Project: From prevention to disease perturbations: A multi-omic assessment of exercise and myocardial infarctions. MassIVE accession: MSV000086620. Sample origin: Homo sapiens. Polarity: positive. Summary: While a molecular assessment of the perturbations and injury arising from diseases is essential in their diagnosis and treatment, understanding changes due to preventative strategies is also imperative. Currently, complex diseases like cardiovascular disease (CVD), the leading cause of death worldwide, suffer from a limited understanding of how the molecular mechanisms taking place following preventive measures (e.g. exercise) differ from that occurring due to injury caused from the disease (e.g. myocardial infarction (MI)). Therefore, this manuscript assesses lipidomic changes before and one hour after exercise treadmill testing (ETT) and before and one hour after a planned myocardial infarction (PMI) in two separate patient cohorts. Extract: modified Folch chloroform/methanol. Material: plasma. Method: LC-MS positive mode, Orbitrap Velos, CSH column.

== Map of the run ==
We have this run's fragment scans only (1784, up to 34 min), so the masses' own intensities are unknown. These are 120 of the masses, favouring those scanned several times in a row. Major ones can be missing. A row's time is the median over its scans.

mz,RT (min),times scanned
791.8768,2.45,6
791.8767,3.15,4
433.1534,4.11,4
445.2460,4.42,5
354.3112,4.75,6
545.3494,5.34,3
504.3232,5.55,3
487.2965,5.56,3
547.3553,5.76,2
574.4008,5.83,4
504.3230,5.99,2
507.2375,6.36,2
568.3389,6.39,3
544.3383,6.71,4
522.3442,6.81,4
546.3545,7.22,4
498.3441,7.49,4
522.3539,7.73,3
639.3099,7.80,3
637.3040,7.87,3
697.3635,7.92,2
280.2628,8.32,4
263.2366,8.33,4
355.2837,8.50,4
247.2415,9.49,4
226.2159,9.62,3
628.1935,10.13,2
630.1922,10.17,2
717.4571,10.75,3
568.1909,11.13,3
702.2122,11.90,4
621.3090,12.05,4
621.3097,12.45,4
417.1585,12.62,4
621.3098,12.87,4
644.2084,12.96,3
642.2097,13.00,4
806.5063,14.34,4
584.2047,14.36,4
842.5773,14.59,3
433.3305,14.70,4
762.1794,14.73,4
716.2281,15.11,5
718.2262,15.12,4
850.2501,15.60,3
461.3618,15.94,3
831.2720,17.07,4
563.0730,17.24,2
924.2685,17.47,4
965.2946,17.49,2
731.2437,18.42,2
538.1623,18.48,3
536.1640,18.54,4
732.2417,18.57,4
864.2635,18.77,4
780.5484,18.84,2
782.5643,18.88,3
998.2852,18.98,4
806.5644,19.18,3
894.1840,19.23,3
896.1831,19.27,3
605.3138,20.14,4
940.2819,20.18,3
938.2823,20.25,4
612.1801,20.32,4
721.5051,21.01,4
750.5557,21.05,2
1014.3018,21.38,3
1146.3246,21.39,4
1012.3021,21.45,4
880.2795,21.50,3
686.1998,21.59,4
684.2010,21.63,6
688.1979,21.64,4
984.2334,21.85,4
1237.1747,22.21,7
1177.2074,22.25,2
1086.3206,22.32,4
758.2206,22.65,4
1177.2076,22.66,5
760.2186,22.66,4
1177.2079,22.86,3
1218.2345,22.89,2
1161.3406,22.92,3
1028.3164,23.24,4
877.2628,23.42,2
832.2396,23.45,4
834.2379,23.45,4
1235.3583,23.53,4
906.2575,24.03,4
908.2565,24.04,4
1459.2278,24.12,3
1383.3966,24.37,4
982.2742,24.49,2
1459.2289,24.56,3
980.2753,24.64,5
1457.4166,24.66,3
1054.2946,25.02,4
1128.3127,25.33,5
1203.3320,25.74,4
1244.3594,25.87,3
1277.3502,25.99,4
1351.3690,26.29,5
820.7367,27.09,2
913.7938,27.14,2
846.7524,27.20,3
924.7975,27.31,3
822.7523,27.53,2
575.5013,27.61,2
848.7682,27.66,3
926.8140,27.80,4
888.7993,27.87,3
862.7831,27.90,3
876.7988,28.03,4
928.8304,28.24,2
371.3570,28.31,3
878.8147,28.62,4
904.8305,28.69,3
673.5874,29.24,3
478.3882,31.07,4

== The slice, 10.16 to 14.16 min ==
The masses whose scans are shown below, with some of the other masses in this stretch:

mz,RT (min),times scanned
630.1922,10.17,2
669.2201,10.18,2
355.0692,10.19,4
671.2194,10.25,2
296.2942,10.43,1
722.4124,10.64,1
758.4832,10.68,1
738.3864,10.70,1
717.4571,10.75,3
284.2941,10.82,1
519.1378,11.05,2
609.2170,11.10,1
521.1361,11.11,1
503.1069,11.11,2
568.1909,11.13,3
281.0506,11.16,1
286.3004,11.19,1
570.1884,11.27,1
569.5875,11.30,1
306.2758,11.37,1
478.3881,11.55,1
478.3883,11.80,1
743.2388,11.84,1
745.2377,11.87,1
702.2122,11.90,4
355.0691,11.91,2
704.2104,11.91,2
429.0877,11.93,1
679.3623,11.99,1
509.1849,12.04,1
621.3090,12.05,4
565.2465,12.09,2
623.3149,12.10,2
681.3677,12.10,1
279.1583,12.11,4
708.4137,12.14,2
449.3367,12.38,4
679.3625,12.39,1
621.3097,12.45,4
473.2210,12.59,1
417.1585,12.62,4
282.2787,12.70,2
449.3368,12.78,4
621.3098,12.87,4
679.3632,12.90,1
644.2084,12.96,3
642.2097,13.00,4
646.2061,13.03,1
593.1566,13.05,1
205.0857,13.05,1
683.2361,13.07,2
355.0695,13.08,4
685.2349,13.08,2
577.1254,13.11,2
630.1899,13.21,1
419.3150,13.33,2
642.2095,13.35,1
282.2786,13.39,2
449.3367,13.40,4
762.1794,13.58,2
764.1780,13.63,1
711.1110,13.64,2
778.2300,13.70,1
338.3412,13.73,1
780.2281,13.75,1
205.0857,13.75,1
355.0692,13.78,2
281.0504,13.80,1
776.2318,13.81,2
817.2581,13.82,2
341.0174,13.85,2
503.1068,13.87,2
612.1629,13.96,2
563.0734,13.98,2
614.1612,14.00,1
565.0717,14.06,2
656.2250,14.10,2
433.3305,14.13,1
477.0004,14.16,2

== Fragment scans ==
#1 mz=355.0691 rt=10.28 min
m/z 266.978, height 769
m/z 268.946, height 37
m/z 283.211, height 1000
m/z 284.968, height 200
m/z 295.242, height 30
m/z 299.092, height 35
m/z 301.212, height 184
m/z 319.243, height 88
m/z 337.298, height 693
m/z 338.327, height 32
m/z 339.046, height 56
Likely siloxane background ion. A better scan would help confirm this.

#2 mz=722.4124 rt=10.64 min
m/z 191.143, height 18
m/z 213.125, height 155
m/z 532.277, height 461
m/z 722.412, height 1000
[M+Na]+ of C42H57N3O6; best candidate, uncertain: Antioxidant TH-1790, Cc1cc(C(C)(C)C)c(O)c(C)c1Cn1c(=O)n(Cc2c(C)cc(C(C)(C)C)c(O)c2C)c(=O)n(Cc2c(C)cc(C(C)(C)C)c(O)c2C)c1=O. Class: Benzene and substituted derivatives.
Possible structures for C42H57N3O6 [M+Na]+ (probability):
  57% Antioxidant TH-1790, Cc1cc(C(C)(C)C)c(O)c(C)c1Cn1c(=O)n(Cc2c(C)cc(C(C)(C)C)c(O)c2C)c(=O)n(Cc2c(C)cc(C(C)(C)C)c(O)c2C)c1=O
  4% CCc1cc(Cn2c(=O)n(Cc3cc(CC)c(O)c(C(C)(C)C)c3)c(=O)n(Cc3cc(CC)c(O)c(C(C)(C)C)c3)c2=O)cc(C(C)(C)C)c1O
  4% CC(C)c1cc(Cn2c(=O)n(Cc3cc(C(C)C)c(O)c(C(C)C)c3)c(=O)n(Cc3cc(C(C)C)c(O)c(C(C)C)c3)c2=O)cc(C(C)C)c1O
  35% not listed
Peak assignments:
  722.412 precursor
  532.277 C29H39N3NaO5+
  213.125 C13H18NaO+

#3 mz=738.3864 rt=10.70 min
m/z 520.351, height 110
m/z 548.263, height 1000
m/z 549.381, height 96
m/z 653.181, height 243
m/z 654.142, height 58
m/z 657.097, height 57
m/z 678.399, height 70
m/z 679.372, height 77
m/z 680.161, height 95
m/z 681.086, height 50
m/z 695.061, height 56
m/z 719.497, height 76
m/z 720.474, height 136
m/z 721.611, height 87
Appears at about the same time as scan 2, and the two masses fit one molecule, C42H57N3O6, as [M+Na]+ there and [M+K]+ here. [M+K]+ of C42H57N3O6; best candidate, uncertain: Antioxidant TH-1790, Cc1cc(C(C)(C)C)c(O)c(C)c1Cn1c(=O)n(Cc2c(C)cc(C(C)(C)C)c(O)c2C)c(=O)n(Cc2c(C)cc(C(C)(C)C)c(O)c2C)c1=O. Another ion of the same compound would help confirm this.
Peak assignments:
  548.263 C30H41KN2O5+•

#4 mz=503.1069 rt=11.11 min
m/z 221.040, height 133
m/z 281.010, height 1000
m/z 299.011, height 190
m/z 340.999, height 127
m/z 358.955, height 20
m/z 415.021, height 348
Likely siloxane background ion. A better scan would help confirm this.

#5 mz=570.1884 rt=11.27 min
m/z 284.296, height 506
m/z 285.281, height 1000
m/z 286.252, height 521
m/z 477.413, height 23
Ion formula probably C28H32N3O8S+. A better scan would help confirm this. Much of the strong signal is not assigned to this ion.

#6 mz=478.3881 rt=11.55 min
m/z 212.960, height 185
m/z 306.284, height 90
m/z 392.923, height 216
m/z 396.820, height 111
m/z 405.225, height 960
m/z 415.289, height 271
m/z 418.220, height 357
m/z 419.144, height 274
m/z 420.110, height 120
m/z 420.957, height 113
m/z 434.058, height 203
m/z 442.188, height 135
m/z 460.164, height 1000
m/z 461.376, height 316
Ion formula probably C29H52NO4+. A better scan would help confirm this. Much of the strong signal is not assigned to this ion.

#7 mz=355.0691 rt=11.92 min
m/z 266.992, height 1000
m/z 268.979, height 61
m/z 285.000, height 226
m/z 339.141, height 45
Likely siloxane background ion. A better scan would help confirm this.

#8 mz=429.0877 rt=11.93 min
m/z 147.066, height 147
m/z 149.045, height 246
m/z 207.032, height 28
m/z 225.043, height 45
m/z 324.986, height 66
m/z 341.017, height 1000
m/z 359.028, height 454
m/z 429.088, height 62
Likely siloxane background ion.

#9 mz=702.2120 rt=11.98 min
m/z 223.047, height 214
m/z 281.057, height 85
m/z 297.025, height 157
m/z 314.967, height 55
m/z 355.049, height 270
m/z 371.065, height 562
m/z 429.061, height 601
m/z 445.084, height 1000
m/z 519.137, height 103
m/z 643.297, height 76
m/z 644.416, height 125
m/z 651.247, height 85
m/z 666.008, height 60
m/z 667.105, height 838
Likely siloxane background ion. A better scan would help confirm this.

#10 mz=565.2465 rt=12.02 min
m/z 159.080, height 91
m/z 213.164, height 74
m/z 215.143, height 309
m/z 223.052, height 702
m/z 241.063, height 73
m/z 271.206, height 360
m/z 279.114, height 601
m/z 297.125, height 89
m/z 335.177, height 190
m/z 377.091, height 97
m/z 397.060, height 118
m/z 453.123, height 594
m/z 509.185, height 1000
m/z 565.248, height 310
Ion formula probably C29H43O7P2+.
Peak assignments:
  565.248 precursor
  509.185 C25H35O7P2+ (C4H8 lost)
  453.123 C21H27O7P2+
  397.060 C17H19O7P2+
  377.091 C15H23O7P2+
  335.177 C19H28O3P+
  297.125 C15H22O4P+
  279.114 C15H20O3P+
  271.206 C19H27O+
  241.063 C11H14O4P+
  223.052 C11H12O3P+
  215.143 C15H19O+
  213.164 C16H21+
  159.080 C11H11O+

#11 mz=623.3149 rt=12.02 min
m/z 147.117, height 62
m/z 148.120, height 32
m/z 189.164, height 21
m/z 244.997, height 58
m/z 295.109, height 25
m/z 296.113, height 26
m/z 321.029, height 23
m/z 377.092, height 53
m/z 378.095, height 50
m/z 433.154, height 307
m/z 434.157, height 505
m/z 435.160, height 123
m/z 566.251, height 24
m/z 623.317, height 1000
Ion formula probably C33H51O7P2+. The selected precursor is its M+2 isotope peak.

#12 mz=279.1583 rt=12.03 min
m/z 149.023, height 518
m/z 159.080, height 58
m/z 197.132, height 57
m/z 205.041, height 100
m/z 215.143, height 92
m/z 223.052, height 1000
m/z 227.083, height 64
Ion C16H23O4+, likely [M+H]+ of C16H22O4; structure open.

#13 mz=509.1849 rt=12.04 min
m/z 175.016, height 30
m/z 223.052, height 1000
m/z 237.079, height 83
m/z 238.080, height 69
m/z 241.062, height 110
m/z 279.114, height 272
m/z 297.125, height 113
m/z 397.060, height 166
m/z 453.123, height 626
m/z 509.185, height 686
Likely metal adduct ion.

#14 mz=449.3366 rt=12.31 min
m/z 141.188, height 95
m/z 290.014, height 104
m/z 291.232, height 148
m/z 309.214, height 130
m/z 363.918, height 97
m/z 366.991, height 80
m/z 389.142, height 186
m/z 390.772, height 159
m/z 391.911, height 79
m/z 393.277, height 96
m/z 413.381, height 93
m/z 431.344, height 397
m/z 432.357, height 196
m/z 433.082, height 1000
Ion formula probably C26H45N2O4+. A better scan would help confirm this. Much of the strong signal is not assigned to this ion.

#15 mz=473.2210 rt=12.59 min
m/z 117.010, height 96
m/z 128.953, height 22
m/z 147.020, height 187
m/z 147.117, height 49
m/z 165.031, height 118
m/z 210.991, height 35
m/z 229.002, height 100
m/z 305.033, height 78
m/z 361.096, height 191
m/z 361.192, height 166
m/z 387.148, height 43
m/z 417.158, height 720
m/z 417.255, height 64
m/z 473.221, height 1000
Mass differences fit C4H8 to 417.158. Small ions: 147.117 C11H15+. Formula candidates: C23H39O6P2+, score 0.25. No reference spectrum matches.

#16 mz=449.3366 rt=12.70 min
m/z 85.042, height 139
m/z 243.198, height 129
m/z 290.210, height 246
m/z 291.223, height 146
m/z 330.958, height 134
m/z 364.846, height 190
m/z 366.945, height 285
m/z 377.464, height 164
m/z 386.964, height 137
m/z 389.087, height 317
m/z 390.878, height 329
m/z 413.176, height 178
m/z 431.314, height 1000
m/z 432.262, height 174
Ion formula probably C26H45N2O4+. A better scan would help confirm this. Much of the strong signal is not assigned to this ion.

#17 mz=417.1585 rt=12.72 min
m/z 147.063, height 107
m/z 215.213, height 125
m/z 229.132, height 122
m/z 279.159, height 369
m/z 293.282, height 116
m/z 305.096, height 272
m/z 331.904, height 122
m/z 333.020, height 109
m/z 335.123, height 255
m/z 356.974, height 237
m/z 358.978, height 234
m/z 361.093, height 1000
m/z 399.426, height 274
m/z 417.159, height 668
Ion formula probably C19H31O6P2+. A better scan would help confirm this.

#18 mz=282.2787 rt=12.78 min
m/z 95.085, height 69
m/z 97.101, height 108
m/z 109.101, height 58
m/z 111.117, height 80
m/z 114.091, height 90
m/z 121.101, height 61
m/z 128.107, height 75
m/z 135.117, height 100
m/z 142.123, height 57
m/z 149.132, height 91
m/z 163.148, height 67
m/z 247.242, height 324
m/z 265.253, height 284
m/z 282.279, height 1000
Tentatively the lipid FA 18:1 amide (C18H35NO, [M+H]+).
Peak assignments:
  282.279 precursor
  265.253 C18H33O+ (NH3 lost)
  247.242 C18H31+ (H2O + NH3 lost)
  149.132 C11H17+
  142.123 C8H16NO+
  135.117 C10H15+
  128.107 C7H14NO+
  121.101 C9H13+
  114.091 C6H12NO+
  111.117 C8H15+
  109.101 C8H13+
  97.101 C7H13+
  95.085 C7H11+

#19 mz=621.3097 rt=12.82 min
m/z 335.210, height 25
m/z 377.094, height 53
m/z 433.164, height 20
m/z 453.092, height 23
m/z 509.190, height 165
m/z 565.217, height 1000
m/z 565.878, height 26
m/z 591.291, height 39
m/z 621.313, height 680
Composition C33H51O7P2+; not identified further. A better scan would help confirm this. Much of the strong signal is not assigned to this ion.

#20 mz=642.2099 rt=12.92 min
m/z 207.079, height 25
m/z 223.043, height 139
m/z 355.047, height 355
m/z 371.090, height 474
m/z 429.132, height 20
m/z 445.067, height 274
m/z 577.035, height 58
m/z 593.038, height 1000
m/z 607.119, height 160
Likely siloxane background ion. A better scan would help confirm this.

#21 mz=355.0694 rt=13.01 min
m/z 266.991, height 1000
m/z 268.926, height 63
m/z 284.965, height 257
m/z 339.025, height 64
Likely siloxane background ion. A better scan would help confirm this.

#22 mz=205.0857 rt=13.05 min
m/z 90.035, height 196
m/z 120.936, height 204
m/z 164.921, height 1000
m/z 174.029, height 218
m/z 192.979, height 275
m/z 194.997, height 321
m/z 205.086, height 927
Likely inorganic or metal-containing ion. A better scan would help confirm this.

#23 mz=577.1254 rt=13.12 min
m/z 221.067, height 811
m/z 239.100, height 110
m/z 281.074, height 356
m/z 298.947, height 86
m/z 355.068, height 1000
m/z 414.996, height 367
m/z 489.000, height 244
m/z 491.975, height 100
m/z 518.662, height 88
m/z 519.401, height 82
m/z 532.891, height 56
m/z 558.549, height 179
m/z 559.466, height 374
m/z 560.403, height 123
Likely siloxane background ion. A better scan would help confirm this.

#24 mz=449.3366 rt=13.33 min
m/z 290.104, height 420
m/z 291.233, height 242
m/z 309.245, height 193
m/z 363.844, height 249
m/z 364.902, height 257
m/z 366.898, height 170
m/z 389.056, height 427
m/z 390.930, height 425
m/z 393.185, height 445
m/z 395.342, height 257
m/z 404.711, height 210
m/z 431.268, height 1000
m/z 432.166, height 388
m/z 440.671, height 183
Ion formula probably C26H45N2O4+. A better scan would help confirm this. Much of the strong signal is not assigned to this ion.

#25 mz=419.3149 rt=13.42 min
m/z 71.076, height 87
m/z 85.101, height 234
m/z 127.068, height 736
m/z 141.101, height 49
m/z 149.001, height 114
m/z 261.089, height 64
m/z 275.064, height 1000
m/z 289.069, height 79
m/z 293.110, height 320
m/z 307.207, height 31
Composition C26H43O4+; not identified further. A better scan would help confirm this. Much of the strong signal is not assigned to this ion.

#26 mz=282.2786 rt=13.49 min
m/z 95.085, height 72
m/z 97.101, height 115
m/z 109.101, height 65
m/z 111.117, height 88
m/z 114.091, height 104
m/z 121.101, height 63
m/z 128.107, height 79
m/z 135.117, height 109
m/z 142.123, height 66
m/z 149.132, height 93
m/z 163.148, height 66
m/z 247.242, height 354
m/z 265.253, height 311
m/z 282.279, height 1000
Tentatively the lipid FA 18:1 amide (C18H35NO, [M+H]+).
Peak assignments:
  282.279 precursor
  265.253 C18H33O+ (NH3 lost)
  247.242 C18H31+ (H2O + NH3 lost)
  149.132 C11H17+
  142.123 C8H16NO+
  135.117 C10H15+
  128.107 C7H14NO+
  121.101 C9H13+
  114.091 C6H12NO+
  111.117 C8H15+
  109.101 C8H13+
  97.101 C7H13+
  95.085 C7H11+

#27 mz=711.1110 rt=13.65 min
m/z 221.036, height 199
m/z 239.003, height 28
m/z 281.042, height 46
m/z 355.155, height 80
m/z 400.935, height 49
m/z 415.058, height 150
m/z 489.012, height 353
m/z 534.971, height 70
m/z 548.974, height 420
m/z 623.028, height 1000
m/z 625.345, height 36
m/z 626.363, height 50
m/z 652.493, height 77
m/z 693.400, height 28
Likely siloxane background ion. A better scan would help confirm this.

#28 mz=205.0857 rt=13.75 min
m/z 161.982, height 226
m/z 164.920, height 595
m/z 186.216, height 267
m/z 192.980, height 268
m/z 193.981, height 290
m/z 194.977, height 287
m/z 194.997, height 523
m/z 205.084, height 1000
Ion formula probably C12H13O3+. A better scan would help confirm this.

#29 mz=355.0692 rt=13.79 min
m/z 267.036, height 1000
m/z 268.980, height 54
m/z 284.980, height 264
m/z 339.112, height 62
Likely siloxane background ion. A better scan would help confirm this.

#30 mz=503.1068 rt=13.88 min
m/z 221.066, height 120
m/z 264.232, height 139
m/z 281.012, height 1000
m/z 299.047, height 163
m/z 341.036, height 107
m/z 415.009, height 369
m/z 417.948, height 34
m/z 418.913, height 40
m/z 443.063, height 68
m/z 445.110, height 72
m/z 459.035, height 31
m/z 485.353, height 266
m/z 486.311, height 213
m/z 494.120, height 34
Likely siloxane background ion. A better scan would help confirm this.

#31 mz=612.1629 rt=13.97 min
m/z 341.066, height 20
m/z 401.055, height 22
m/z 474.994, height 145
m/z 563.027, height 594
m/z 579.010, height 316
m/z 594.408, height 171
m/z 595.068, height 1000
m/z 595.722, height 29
Likely siloxane background ion. A better scan would help confirm this.

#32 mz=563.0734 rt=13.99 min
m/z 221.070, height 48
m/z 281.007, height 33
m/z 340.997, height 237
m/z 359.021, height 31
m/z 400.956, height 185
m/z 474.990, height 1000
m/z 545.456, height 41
Likely inorganic or metal-containing ion. A better scan would help confirm this.

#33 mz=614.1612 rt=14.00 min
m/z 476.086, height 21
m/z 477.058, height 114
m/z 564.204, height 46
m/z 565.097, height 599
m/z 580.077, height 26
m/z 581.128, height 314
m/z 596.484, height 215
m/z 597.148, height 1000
Likely siloxane background ion. A better scan would help confirm this.

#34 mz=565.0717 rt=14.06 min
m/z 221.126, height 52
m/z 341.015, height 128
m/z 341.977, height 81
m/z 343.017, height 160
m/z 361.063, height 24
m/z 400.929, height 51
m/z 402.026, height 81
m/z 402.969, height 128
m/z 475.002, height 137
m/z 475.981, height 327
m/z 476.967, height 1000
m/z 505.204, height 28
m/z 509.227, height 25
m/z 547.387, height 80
Likely siloxane background ion. A better scan would help confirm this.

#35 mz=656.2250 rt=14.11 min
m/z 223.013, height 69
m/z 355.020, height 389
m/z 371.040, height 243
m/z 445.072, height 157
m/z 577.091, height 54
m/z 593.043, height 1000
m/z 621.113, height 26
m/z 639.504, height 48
Likely siloxane background ion. A better scan would help confirm this.

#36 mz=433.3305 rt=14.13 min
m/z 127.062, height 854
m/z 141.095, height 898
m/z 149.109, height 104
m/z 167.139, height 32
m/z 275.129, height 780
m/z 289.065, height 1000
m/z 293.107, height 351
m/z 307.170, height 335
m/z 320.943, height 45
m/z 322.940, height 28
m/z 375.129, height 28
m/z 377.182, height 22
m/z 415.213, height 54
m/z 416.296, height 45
Ion formula probably C27H45O4+. A better scan would help confirm this. Much of the strong signal is not assigned to this ion.

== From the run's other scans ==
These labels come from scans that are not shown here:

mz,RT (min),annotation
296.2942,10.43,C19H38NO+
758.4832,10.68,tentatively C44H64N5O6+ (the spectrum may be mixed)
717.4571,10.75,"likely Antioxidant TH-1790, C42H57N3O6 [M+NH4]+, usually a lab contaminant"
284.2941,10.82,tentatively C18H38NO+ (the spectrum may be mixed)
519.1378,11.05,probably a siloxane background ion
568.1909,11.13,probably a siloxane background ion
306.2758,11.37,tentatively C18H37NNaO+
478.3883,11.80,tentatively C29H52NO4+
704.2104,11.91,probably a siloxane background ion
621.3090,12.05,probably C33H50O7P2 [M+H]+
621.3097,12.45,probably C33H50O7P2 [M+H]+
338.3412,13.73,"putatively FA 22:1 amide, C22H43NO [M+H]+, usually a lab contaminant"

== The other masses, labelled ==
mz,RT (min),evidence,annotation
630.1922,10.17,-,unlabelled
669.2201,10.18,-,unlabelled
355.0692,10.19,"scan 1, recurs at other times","probably a siloxane background ion (perhaps background, or a peak's tail)"
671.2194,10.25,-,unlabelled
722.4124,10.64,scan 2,"tentatively Antioxidant TH-1790, C42H57N3O6 [M+Na]+, usually a lab contaminant"
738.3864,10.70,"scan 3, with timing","probably [M+K]+ of the molecule that gives 717.4571 (likely Antioxidant TH-1790), usually a lab contaminant"
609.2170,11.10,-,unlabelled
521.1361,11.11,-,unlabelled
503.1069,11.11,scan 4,probably a siloxane background ion
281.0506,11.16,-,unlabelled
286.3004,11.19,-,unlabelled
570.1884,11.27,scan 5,tentatively C28H32N3O8S+ (the spectrum may be mixed)
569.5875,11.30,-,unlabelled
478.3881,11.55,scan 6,tentatively C29H52NO4+ (the spectrum may be mixed)
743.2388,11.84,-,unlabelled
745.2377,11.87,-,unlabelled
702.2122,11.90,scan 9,probably a siloxane background ion
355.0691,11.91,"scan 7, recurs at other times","probably a siloxane background ion (perhaps background, or a peak's tail)"
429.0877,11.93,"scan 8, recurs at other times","probably a siloxane background ion (perhaps background, or a peak's tail)"
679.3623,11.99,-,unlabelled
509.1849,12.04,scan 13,probably a metal adduct ion
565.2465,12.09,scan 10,tentatively C29H43O7P2+
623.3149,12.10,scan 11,perhaps an isotope peak of C33H51O7P2+
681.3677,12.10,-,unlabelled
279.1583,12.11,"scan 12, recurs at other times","probably C16H22O4 [M+H]+ (perhaps background, or a peak's tail)"
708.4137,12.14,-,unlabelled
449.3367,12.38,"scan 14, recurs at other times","tentatively C26H45N2O4+ (the spectrum may be mixed) (perhaps background, or a peak's tail)"
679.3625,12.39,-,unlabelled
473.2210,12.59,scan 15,unlabelled
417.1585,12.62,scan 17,tentatively C19H31O6P2+
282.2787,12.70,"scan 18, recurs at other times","tentatively FA 18:1 amide, C18H35NO [M+H]+, usually a lab contaminant (perhaps background, or a peak's tail)"
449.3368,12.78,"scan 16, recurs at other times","tentatively C26H45N2O4+ (the spectrum may be mixed) (perhaps background, or a peak's tail)"
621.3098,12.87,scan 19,probably C33H51O7P2+ (the spectrum may be mixed)
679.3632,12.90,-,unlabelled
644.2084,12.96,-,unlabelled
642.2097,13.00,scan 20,probably a siloxane background ion
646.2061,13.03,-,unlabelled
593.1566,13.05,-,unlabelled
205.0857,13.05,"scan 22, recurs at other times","probably an inorganic or metal-containing ion (perhaps background, or a peak's tail)"
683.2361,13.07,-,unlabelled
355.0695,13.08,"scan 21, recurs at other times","probably a siloxane background ion (perhaps background, or a peak's tail)"
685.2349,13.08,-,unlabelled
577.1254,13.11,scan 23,probably a siloxane background ion
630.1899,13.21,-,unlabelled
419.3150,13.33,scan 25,probably C26H43O4+ (the spectrum may be mixed)
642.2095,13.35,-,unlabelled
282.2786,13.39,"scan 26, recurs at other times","tentatively FA 18:1 amide, C18H35NO [M+H]+, usually a lab contaminant (perhaps background, or a peak's tail)"
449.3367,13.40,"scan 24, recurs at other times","tentatively C26H45N2O4+ (the spectrum may be mixed) (perhaps background, or a peak's tail)"
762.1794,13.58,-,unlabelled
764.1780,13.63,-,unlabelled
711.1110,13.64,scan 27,probably a siloxane background ion
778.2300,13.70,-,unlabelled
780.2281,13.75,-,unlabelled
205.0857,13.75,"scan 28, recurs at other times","tentatively C12H13O3+ (perhaps background, or a peak's tail)"
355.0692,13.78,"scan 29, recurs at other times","probably a siloxane background ion (perhaps background, or a peak's tail)"
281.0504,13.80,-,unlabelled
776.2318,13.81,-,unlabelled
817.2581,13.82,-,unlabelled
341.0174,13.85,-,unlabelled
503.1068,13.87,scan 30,probably a siloxane background ion
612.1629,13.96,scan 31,probably a siloxane background ion
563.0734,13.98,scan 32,probably an inorganic or metal-containing ion
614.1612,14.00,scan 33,probably a siloxane background ion
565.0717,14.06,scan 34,probably a siloxane background ion
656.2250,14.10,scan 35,probably a siloxane background ion
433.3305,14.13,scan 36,tentatively C27H45O4+ (the spectrum may be mixed)
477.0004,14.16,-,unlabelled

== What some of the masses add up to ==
- At 10.75 min, 2 masses probably come from one molecule, likely Antioxidant TH-1790 (C42H57N3O6), usually a lab contaminant: 717.4571 [M+NH4]+ and 738.3864 [M+K]+.